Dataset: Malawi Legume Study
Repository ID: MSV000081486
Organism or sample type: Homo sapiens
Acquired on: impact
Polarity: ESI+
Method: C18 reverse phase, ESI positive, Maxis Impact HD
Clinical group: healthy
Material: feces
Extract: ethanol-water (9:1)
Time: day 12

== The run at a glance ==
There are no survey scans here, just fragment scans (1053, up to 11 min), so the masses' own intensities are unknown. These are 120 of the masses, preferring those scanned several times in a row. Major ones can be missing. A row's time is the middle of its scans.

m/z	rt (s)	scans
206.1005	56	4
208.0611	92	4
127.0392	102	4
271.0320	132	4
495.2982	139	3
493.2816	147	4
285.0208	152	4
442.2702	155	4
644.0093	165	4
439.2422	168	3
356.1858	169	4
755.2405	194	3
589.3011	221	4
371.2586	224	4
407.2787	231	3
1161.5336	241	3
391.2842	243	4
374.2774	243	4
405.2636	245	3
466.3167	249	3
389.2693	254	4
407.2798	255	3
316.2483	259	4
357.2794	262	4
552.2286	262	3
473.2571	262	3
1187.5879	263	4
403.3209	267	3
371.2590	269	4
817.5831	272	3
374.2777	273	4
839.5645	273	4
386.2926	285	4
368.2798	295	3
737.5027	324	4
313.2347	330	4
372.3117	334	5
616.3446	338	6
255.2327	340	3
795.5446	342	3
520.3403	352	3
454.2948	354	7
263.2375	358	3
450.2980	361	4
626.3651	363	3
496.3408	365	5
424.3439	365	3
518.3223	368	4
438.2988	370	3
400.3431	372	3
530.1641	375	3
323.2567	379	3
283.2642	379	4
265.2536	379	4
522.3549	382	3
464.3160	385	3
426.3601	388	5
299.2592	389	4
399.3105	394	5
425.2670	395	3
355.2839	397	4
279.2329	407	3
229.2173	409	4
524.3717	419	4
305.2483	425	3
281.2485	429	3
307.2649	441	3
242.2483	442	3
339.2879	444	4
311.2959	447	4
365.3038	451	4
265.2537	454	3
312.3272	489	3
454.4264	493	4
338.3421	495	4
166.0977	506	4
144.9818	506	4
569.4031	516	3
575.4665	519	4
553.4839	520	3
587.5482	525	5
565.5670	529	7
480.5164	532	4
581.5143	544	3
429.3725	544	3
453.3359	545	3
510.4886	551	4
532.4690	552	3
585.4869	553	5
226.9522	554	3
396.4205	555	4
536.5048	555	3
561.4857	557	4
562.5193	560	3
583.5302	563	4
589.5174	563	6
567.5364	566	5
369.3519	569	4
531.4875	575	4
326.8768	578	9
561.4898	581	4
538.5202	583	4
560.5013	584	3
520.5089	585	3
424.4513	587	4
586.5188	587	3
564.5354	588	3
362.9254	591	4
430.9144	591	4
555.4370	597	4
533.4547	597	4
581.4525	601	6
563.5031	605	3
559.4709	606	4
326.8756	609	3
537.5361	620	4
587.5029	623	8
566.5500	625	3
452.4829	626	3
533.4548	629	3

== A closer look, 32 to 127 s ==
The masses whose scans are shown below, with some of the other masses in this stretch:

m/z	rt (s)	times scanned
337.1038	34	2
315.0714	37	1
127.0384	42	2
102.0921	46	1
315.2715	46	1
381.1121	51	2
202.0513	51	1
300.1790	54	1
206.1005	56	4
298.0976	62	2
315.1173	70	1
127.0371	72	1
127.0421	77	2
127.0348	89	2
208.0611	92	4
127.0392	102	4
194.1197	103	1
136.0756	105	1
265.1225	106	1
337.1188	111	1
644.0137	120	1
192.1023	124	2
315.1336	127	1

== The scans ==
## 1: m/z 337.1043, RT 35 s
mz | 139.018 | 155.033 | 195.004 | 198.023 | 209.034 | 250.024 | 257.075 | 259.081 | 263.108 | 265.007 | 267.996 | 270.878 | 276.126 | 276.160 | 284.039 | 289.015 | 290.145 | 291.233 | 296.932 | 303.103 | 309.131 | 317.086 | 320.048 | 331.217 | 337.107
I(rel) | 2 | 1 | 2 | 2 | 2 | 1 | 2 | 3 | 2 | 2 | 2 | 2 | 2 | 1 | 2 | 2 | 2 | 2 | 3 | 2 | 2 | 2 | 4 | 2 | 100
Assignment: Ion formula probably C18H18NaO5+. Another ion of the same compound would help confirm this.

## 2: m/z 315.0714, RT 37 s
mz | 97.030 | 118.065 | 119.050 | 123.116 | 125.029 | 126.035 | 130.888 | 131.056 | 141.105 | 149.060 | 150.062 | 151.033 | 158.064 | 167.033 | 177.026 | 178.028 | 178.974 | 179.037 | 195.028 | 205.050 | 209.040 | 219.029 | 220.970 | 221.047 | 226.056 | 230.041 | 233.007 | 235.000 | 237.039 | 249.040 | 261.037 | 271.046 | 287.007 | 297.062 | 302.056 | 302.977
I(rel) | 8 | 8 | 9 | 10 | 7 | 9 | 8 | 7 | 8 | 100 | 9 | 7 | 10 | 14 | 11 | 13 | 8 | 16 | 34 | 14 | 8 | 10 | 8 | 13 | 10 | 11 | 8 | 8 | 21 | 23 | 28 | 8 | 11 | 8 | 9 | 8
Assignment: Ion formula probably C13H15O9+.
Assigned peaks:
119.050 C8H7O+
149.060 C9H9O2+
167.033 C8H7O4+
205.050 C11H9O4+
219.029 C11H7O5+
230.041 C9H10O7+•
237.039 C11H9O6+
249.040 C12H9O6+
271.046 C11H11O8+
297.062 C13H13O8+
Ranked candidates for C13H14O9 [M+H]+:
Norbergenin, O=C1OC2C(OC(CO)C(O)C2O)c2c1cc(O)c(O)c2O (34%)
something else (66%)

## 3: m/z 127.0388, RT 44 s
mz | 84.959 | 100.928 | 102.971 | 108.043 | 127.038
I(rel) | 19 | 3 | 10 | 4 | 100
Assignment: Ion formula probably C6H7O3+. A better scan would help confirm this.

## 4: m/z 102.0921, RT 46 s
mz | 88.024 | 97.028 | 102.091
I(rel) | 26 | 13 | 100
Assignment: Ion formula probably C5H12NO+. A better scan would help confirm this.

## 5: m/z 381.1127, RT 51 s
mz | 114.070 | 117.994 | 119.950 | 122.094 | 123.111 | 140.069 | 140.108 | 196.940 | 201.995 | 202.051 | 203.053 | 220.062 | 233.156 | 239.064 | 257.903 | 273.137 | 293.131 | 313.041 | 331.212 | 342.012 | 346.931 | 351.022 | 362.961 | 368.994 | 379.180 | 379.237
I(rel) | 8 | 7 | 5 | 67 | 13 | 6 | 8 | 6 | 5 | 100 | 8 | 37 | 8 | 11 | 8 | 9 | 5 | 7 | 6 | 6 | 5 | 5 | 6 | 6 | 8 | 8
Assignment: Composition C12H26N2NaO6S2+; not identified further.
Assigned peaks:
117.994 CH5NNaO2S+
122.094 C6H13NNa+
140.069 C5H11NNaO2+
220.062 C6H15NNaO4S+

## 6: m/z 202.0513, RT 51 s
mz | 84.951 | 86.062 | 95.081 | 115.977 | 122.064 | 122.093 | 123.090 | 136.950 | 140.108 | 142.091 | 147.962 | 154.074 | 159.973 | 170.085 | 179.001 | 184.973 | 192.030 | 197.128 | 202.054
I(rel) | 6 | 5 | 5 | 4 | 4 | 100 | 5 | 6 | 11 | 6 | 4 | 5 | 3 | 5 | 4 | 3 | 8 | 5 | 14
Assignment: Ion formula probably C6H13NNaO3S+.

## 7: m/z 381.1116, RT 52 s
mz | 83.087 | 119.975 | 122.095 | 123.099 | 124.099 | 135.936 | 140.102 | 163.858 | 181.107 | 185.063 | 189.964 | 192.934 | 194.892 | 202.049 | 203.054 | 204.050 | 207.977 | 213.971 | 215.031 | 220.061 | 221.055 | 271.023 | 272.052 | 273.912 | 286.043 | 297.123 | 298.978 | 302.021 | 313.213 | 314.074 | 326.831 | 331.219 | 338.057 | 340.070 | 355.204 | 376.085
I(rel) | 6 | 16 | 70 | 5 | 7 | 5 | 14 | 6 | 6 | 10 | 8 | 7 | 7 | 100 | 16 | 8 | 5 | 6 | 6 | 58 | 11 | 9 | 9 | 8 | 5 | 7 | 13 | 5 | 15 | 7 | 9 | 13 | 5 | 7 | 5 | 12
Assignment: Composition C12H26N2NaO6S2+; not identified further.

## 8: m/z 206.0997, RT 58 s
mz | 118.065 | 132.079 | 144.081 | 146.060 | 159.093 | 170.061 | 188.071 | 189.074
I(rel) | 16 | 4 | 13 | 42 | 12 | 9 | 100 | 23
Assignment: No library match. Formula: undetermined. Low-mass fragments fit 144.081 C10H10N+, 118.065 C8H8N+.

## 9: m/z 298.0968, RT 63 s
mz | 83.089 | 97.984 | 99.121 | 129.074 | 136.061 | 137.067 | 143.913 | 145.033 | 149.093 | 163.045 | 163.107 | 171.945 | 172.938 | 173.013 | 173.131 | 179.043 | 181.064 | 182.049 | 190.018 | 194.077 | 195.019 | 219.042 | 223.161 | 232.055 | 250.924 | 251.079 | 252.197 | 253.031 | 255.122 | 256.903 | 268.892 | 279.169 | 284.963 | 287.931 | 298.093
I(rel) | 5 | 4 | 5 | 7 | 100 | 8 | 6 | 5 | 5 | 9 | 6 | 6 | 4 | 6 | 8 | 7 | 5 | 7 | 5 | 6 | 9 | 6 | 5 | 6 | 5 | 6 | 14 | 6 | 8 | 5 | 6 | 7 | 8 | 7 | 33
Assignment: Tentatively 5'-methylthioadenosine, CSCC1OC(n2cnc3c(N)ncnc32)C(O)C1O (C11H15N5O3S, [M+H]+).
Assigned peaks:
129.074 C7H13S+
136.061 C5H6N5+
145.033 C6H9O2S+
173.013 C4H5N4O2S+
181.064 C5H13N2O3S+
182.049 C6H8N5S+
Ranked candidates for C11H15N5O3S [M+H]+:
5'-methylthioadenosine, CSCC1OC(n2cnc3c(N)ncnc32)C(O)C1O (56%)
CSC1C(O)C(CO)OC1n1cnc2c(N)ncnc21 (4%)
something else (40%)

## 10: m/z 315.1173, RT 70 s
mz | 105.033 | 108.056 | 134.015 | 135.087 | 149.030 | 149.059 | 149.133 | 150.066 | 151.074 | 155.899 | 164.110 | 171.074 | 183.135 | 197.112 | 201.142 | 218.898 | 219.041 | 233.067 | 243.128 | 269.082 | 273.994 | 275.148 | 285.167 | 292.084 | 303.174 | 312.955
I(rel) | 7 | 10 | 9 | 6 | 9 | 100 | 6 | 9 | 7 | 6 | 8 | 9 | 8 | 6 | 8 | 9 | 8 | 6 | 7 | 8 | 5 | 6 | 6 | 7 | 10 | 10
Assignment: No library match. Formula: undetermined. Low-mass fragments fit 149.133 C11H17+, 108.056 C5H6N3+.

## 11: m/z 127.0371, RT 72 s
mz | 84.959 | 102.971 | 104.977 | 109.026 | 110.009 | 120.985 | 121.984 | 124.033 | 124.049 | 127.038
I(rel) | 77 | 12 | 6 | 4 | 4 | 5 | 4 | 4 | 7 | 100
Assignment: Reads as inorganic or metal-containing ion.

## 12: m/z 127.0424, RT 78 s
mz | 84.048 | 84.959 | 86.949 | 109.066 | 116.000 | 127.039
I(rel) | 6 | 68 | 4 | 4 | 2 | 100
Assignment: Reads as inorganic or metal-containing ion. A better scan would help confirm this.

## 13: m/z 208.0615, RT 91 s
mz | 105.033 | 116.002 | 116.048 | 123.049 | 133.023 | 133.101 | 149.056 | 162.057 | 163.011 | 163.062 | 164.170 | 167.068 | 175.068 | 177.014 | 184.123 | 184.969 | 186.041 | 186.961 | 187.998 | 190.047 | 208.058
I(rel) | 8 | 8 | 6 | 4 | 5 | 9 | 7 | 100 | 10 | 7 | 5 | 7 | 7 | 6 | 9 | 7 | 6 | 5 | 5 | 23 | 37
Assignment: Composition C10H10NO4+; not identified further. A better scan would help confirm this.

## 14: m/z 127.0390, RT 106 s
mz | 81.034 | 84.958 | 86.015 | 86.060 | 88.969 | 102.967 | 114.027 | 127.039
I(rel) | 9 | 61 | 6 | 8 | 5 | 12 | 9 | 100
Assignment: Ion formula probably C6H7O3+. A better scan would help confirm this.

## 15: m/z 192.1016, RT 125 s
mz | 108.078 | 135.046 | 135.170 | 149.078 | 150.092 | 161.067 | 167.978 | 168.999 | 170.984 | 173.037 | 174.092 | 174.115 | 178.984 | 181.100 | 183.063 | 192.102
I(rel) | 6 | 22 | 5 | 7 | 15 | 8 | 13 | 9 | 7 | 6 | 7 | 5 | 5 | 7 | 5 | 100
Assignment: Composition C11H14NO2+; not identified further. A better scan would help confirm this.

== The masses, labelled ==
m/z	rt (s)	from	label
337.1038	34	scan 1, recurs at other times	tentatively C18H18NaO5+ (perhaps background, or a peak's tail)
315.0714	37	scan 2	tentatively C13H15O9+
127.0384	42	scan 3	tentatively C6H7O3+
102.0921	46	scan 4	tentatively C5H12NO+
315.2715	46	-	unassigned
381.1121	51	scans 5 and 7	C12H26N2NaO6S2+
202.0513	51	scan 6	tentatively C6H13NNaO3S+
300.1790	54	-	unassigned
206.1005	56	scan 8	unassigned
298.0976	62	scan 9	tentatively 5'-methylthioadenosine, C11H15N5O3S [M+H]+
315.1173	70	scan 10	unassigned
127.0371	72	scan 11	probably an inorganic or metal-containing ion
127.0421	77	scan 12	probably an inorganic or metal-containing ion
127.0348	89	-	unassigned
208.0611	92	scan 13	probably C10H10NO4+
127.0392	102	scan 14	tentatively C6H7O3+
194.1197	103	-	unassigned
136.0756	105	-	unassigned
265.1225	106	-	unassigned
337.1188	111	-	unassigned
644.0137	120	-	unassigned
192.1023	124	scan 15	probably C11H14NO2+
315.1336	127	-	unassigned